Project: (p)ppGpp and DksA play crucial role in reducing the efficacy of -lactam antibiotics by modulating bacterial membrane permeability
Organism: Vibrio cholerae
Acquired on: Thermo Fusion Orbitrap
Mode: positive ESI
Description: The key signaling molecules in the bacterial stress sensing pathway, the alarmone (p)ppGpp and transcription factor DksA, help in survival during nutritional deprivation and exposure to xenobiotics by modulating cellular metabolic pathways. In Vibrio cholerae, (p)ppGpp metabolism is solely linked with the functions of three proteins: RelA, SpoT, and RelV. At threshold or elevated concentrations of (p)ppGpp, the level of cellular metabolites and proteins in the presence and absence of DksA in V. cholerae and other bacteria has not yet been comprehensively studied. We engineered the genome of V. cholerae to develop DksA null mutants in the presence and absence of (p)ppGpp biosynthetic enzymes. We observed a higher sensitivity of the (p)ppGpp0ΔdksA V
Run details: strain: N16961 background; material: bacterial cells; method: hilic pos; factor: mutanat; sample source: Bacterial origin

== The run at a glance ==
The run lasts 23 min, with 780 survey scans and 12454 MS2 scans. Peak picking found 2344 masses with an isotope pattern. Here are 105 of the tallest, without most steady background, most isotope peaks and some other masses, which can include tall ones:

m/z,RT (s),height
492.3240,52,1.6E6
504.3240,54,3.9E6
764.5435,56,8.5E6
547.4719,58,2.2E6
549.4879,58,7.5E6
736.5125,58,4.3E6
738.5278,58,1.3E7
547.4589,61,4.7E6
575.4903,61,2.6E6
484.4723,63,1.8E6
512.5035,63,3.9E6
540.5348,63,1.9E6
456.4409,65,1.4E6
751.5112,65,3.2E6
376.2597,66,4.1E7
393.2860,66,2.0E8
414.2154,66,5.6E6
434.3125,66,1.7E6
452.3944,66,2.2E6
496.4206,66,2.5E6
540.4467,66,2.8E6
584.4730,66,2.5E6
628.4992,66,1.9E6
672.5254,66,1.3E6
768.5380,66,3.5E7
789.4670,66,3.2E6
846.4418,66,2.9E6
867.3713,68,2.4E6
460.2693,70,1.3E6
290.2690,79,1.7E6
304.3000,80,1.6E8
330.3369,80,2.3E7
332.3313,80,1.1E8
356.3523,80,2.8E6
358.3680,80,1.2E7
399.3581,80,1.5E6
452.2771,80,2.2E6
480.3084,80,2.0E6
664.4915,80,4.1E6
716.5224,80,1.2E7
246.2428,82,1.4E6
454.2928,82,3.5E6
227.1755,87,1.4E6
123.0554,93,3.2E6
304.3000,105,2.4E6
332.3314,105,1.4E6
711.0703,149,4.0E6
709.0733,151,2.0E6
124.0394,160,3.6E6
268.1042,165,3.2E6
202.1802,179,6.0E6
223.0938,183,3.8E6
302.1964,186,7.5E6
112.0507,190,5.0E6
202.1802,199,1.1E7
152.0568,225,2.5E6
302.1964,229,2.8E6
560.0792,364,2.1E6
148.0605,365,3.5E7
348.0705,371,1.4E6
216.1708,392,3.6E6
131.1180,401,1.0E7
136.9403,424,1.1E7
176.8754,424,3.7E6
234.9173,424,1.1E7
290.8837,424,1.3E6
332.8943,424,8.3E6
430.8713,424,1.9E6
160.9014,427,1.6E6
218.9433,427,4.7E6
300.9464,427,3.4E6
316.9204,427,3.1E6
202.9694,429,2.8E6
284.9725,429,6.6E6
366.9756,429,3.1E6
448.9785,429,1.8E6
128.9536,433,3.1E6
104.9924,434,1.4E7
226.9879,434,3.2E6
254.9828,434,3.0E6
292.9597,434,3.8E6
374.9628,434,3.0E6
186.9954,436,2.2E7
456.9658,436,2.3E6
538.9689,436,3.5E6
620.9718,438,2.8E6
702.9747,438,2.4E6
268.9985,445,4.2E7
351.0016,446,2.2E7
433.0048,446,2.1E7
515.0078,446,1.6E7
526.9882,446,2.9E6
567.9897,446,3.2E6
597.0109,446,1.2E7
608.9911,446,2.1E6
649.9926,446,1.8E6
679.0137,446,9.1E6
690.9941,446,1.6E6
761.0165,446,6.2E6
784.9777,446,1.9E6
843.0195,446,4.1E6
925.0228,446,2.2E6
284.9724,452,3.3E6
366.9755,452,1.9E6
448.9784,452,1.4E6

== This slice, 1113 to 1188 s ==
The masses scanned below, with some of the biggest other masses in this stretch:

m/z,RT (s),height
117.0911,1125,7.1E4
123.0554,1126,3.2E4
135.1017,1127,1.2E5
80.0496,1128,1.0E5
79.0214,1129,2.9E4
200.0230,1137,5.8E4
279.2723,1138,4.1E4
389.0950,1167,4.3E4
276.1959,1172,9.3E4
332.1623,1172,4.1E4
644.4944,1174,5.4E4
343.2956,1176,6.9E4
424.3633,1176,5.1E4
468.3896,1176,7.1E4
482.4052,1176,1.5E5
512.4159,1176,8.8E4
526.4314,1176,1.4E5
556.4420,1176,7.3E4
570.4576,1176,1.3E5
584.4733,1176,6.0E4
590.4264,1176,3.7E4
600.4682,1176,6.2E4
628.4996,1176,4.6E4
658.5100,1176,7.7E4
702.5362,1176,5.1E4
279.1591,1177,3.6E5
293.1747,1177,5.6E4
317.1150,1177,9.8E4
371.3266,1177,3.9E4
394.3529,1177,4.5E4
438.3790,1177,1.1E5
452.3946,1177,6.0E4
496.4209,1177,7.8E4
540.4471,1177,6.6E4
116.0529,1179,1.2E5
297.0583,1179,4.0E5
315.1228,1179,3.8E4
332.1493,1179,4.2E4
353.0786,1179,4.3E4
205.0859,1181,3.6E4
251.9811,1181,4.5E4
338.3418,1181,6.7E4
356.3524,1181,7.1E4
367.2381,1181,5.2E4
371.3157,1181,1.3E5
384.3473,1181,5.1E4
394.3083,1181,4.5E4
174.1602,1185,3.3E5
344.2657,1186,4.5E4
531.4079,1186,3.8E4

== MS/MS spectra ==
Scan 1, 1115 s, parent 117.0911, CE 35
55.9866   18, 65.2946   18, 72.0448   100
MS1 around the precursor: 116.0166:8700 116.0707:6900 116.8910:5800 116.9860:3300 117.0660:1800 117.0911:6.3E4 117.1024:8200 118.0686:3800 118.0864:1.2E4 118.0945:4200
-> Ion C6H13O2+, likely [M+H]+ of C6H12O2; structure open. Some main peaks are unassigned, so the spectrum may be mixed.

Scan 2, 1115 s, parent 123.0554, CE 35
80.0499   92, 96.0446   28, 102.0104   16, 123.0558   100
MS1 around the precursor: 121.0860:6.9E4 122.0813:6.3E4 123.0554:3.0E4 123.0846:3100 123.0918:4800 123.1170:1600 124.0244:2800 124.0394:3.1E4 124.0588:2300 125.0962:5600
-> [M+H]+ of C6H6N2O; a weak lead is Nicotinamide, NC(=O)c1cccnc1 or something close to it. Estimated probability 0.58. Class: Pyridines and derivatives.
Assigned peaks:
  123.0558 precursor
  96.0446 C5H6NO+
  80.0499 C5H6N+
Structure candidates for C6H6N2O [M+H]+, most likely first:
  Nicotinamide, NC(=O)c1cccnc1: 0.28
  Isonicotinamide, NC(=O)c1ccncc1: 0.23
  not listed: 0.49

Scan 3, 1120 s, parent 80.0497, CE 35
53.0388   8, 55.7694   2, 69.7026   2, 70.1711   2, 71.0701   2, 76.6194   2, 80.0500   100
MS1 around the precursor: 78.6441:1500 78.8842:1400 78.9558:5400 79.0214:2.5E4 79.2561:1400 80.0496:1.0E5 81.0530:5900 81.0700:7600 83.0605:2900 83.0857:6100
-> The ion is C5H6N+. This scan alone may not settle the call.

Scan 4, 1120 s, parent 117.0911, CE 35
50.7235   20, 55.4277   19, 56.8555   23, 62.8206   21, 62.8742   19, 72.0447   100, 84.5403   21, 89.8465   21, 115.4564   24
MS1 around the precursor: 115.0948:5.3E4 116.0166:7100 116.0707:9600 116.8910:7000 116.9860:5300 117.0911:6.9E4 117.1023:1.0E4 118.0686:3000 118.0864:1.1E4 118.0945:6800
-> The ion is C6H13O2+. This scan alone may not settle the call. Some main peaks are unassigned, so the spectrum may be mixed.

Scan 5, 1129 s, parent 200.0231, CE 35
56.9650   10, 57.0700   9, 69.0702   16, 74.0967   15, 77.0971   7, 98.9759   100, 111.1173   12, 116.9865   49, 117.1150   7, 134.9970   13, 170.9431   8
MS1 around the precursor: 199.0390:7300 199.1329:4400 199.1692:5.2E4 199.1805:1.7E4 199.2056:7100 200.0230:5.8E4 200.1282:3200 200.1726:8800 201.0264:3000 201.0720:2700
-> Reads as inorganic or metal-containing ion. Estimated probability 0.80.

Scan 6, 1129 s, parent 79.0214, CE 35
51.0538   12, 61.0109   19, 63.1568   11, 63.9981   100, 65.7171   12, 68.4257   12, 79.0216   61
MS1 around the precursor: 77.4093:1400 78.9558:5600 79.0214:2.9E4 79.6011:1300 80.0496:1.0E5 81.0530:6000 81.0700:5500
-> Ion C2H7OS+, likely [M+H]+ of C2H6OS; structure open. Estimated probability 0.75.
Assigned peaks:
  79.0216 precursor
  61.0109 C2H5S+
Structure candidates for C2H6OS [M+H]+, most likely first:
  Dimethyl sulfoxide, C[S+](C)[O-]: 0.21
  2-Mercaptoethanol, OCCS: 0.05
  not listed: 0.74

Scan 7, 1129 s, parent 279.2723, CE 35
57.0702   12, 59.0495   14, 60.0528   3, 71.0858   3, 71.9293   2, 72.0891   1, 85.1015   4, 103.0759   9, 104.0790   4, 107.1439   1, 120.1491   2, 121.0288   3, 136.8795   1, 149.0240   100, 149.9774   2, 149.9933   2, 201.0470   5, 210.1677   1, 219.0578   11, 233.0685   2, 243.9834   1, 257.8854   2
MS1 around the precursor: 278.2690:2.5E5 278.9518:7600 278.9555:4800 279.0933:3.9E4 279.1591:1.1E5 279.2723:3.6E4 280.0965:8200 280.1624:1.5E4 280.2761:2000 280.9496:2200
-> The ion is C15H36NO3+. The selected precursor is its M+1 isotope peak. The spectrum may be mixed.

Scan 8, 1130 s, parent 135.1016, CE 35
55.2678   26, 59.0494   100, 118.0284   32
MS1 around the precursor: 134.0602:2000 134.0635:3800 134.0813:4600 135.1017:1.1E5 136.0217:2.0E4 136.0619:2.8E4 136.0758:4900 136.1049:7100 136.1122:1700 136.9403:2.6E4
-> Ion C6H15O3+, likely [M+H]+ of C6H14O3; structure open. This scan alone may not settle the call. Estimated probability 0.78.
Assigned peaks:
  59.0494 C3H7O+
Structure candidates for C6H14O3 [M+H]+, most likely first:
  1,2,6-Hexanetriol, OCCCCC(O)CO: 0.31
  Diglyme, COCCOCCOC: 0.13
  poly(propylene glycol) macromolecule, CC(O)COC(C)CO: 0.06
  not listed: 0.50

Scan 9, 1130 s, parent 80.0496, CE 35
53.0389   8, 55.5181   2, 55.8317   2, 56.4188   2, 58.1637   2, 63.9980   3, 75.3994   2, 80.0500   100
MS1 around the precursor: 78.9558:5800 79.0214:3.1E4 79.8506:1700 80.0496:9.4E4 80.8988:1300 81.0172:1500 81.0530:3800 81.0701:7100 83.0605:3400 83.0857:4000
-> The ion is C5H6N+. May be an in-source fragment.

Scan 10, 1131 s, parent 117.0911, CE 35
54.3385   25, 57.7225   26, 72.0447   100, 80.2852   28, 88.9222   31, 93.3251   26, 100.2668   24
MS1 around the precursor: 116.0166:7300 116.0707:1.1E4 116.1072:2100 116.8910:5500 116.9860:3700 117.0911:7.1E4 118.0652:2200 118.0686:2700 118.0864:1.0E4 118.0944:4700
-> The ion is C6H13O2+. This scan alone may not settle the call. Some main peaks are unassigned, so the spectrum may be mixed.

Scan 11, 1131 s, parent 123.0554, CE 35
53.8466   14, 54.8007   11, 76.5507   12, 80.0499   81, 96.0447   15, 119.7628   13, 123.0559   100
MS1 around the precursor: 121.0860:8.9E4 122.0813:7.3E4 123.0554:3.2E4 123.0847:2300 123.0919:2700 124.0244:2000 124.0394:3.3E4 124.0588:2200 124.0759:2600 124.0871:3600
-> [M+H]+ of C6H6N2O; a weak lead is Nicotinamide, NC(=O)c1cccnc1 or something close to it. Estimated probability 0.62. Class: Pyridines and derivatives.
Assigned peaks:
  123.0559 precursor
  96.0447 C5H6NO+
  80.0499 C5H6N+
Structure candidates for C6H6N2O [M+H]+, most likely first:
  Nicotinamide, NC(=O)c1cccnc1: 0.46
  Isonicotinamide, NC(=O)c1ccncc1: 0.08
  not listed: 0.46

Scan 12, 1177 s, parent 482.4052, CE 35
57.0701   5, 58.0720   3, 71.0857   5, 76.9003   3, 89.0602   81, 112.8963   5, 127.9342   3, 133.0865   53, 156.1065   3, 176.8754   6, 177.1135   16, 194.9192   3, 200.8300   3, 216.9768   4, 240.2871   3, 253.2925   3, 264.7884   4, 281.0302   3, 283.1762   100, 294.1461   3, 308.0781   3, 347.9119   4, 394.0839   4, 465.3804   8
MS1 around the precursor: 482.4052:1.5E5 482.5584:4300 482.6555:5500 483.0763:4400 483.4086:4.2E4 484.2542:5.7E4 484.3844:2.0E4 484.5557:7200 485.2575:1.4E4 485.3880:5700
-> Ion C25H56NO7+, likely [M+NH4]+ of C25H52O7; structure open. Estimated probability 0.90.
Assigned peaks:
  465.3804 C25H53O7+
  283.1762 C12H27O7+
  71.0857 C5H11+
  57.0701 C4H9+
Structure candidates for C25H52O7 [M+NH4]+, most likely first:
  CCCCCCCCCCCCCOCCOCCOCCOCCOCCOCCO: 0.28
  CCCCCCCCCCCC(C)OCCOCCOCCOCCOCCOCCO (in silico): 0.06
  not listed: 0.66

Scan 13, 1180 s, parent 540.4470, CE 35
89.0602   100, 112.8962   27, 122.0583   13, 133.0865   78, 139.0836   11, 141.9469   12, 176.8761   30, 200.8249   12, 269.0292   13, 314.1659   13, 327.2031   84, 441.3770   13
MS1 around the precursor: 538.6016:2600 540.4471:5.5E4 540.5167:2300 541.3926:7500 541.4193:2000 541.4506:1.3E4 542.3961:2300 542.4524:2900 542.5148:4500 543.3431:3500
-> Ion C28H62NO8+, likely [M+NH4]+ of C28H58O8; structure open. Estimated probability 0.91. Class: Organooxygen compounds.
Assigned peaks:
  327.2031 C14H31O8+
Structure candidates for C28H58O8 [M+NH4]+, most likely first:
  CCCCCCCCCCCCCCOCCOCCOCCOCCOCCOCCOCCO: 0.56
  not listed: 0.44

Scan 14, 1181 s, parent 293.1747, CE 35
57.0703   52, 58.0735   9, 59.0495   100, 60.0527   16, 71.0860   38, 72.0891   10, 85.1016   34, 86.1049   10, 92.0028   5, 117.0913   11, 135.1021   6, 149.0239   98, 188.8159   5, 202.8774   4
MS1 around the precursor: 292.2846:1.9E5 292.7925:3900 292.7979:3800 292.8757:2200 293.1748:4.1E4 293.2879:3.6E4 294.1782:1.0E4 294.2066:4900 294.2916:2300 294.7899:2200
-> Ion C17H25O4+, likely [M+H]+ of C17H24O4; structure open. Estimated probability 0.97. Class: Benzene and substituted derivatives.
Assigned peaks:
  149.0239 C8H5O3+
  135.1021 C6H15O3+
  117.0913 C6H13O2+
  85.1016 C6H13+
  71.0860 C5H11+
  59.0495 C3H7O+
  57.0703 C4H9+
Structure candidates for C17H24O4 [M+H]+, most likely first:
  monoisononyl phthalate, CC(C)CCCCCCOC(=O)c1ccccc1C(=O)O: 0.14
  not listed: 0.86

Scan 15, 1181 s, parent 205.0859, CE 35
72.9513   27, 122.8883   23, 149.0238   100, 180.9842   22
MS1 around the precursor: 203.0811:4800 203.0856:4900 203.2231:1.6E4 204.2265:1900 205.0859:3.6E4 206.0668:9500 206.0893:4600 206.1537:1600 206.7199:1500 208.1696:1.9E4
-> The ion is C12H13O3+. Estimated probability 0.95.
Assigned peaks:
  149.0238 C8H5O3+
Structure candidates for C12H14O4 [M+H-H2O]+, most likely first:
  Monobutyl phthalate, CCCCOC(=O)c1ccccc1C(=O)O: 0.14
  not listed: 0.86

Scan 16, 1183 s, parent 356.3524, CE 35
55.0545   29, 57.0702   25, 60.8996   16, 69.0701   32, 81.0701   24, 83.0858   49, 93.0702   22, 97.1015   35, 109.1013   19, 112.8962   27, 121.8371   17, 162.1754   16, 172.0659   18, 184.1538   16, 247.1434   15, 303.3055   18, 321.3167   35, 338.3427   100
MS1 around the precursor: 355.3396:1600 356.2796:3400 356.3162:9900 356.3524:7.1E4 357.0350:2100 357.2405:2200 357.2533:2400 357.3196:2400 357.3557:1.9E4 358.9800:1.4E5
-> The ion is C22H46NO2+. Estimated probability 0.98.
Assigned peaks:
  338.3427 C22H44NO+
  321.3167 C22H41O+
  303.3055 C22H39+
  109.1013 C8H13+
  97.1015 C7H13+
  93.0702 C7H9+
  83.0858 C6H11+
  81.0701 C6H9+
  69.0701 C5H9+
  57.0702 C4H9+
  55.0545 C4H7+

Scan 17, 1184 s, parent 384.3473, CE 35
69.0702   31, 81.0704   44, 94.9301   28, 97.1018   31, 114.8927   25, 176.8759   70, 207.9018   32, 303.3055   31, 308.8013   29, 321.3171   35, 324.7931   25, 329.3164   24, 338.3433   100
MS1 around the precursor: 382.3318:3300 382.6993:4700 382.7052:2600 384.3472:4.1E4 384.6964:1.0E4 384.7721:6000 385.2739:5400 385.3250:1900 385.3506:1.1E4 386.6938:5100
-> The ion is C23H46NO3+. Estimated probability 0.99.
Assigned peaks:
  338.3433 C22H44NO+
  321.3171 C22H41O+
  303.3055 C22H39+
  97.1018 C7H13+
  81.0704 C6H9+
  69.0702 C5H9+

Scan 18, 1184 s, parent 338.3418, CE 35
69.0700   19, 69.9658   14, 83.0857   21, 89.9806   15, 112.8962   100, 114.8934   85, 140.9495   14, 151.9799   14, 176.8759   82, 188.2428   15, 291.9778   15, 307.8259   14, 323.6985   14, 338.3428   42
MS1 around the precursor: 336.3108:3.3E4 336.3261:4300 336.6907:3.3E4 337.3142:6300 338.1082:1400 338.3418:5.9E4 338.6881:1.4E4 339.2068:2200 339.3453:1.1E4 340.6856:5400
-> Elutes with scan 16, and together they fit one molecule, C22H45NO2, as [M+H]+ there and [M+H-H2O]+ here. So this ion is probably C22H44NO+.

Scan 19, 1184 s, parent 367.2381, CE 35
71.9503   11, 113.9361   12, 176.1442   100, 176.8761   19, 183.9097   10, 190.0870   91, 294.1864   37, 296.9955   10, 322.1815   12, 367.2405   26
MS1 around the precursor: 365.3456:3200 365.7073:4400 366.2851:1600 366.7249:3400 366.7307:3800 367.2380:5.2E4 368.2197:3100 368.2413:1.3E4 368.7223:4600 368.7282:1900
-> 2-Benzyl-2-dimethylamino-1-(4-morpholinophenyl)-1-butanone, CCC(Cc1ccccc1)(C(=O)c1ccc(N2CCOCC2)cc1)N(C)C; C23H30N2O2, [M+H]+. No standard was run. Estimated probability 0.91. Class: Oxazinanes.
Assigned peaks:
  367.2405 precursor
  322.1815 C21H24NO2+
  294.1864 C20H24NO+
  190.0870 C11H12NO2+ (piece *C(=O)c1ccc(N2CCOCC2)cc1)
  176.1442 C12H18N+ (piece *C(CC)(Cc1ccccc1)N(C)C)
Structure candidates for C23H30N2O2 [M+H]+, most likely first:
  2-Benzyl-2-dimethylamino-1-(4-morpholinophenyl)-1-butanone, CCC(Cc1ccccc1)(C(=O)c1ccc(N2CCOCC2)cc1)N(C)C: 0.91
  not listed: 0.09

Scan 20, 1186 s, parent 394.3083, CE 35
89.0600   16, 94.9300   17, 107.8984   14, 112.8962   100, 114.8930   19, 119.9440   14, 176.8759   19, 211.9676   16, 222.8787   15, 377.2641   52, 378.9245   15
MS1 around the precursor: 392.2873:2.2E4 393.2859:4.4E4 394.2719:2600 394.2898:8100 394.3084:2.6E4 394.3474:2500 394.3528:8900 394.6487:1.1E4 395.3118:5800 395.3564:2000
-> Elutes with scan 16, and together they fit one molecule, C22H45NO2, as [M+H]+ there and [M+K]+ here. That would make the ion C22H45KNO2+.

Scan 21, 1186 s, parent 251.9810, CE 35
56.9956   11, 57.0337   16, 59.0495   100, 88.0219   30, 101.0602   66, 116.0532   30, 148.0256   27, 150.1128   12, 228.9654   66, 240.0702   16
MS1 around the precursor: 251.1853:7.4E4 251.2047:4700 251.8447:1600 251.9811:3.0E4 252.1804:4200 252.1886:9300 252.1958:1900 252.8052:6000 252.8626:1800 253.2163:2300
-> Not annotated.

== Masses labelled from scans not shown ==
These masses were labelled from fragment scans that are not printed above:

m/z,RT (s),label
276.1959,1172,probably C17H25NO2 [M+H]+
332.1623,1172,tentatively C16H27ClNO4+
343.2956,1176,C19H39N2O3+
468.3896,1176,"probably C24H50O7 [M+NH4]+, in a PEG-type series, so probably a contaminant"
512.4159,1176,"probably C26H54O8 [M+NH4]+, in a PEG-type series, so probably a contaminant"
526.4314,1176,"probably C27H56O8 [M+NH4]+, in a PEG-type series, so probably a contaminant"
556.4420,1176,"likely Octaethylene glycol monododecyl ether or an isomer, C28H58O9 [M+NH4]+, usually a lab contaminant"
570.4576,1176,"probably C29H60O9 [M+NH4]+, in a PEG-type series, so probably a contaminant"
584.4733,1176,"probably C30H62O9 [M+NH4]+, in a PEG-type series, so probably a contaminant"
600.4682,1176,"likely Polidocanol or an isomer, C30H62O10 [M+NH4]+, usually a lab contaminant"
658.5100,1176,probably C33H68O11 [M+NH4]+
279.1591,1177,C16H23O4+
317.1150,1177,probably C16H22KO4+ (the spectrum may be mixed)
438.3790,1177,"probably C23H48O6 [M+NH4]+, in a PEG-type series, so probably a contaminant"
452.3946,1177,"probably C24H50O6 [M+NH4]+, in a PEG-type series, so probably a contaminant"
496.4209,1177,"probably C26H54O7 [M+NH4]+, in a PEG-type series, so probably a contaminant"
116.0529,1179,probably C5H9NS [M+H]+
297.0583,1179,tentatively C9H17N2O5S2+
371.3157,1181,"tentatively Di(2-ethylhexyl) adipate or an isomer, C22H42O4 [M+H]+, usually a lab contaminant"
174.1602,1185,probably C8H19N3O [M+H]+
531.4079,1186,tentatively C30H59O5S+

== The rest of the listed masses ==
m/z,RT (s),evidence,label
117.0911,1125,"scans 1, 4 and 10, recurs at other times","probably C6H12O2 [M+H]+ (the spectrum may be mixed) (perhaps background, or a peak's tail)"
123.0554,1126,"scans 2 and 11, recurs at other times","tentatively Nicotinamide or an isomer, C6H6N2O [M+H]+ (perhaps background, or a peak's tail)"
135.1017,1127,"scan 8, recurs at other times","probably C6H14O3 [M+H]+ (perhaps background, or a peak's tail)"
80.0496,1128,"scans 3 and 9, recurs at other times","probably C5H6N+ (perhaps background, or a peak's tail)"
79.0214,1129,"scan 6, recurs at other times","probably C2H6OS [M+H]+ (perhaps background, or a peak's tail)"
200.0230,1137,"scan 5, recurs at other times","probably an inorganic or metal-containing ion (perhaps background, or a peak's tail)"
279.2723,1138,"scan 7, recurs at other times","perhaps an isotope peak of C15H36NO3+ (perhaps background, or a peak's tail)"
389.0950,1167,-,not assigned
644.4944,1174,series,"probably an ethoxylated polymer, one of a series with steps of C2H4O"
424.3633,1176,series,"probably an ethoxylated polymer, one of a series with steps of C2H4O"
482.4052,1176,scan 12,"probably C25H52O7 [M+NH4]+, in a PEG-type series, so probably a contaminant"
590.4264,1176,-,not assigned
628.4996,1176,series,"probably an ethoxylated polymer, one of a series with steps of C2H4O"
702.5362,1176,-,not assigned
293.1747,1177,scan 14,probably C17H24O4 [M+H]+
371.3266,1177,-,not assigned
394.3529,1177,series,"probably an ethoxylated polymer, one of a series with steps of C2H4O"
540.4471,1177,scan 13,"probably C28H58O8 [M+NH4]+, in a PEG-type series, so probably a contaminant"
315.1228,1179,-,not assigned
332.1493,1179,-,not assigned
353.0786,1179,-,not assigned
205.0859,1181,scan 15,C12H13O3+
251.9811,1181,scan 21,not assigned
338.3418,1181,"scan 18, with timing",probably [M+H-H2O]+ of the molecule that gives 356.3524 (C22H45NO2)
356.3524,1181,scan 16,"C22H46NO2+, which with 394.3083 and 338.3418 fits [M+H]+ of C22H45NO2"
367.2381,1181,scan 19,"2-Benzyl-2-dimethylamino-1-(4-morpholinophenyl)-1-butanone, C23H30N2O2 [M+H]+, usually a lab contaminant"
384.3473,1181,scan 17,C23H46NO3+
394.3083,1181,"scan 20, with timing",probably [M+K]+ of the molecule that gives 356.3524 (C22H45NO2)
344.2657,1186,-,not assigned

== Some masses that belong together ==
- At 1181 s, 3 masses probably come from one molecule, C22H45NO2: 356.3524 [M+H]+, 394.3083 [M+K]+ and 338.3418 [M+H-H2O]+.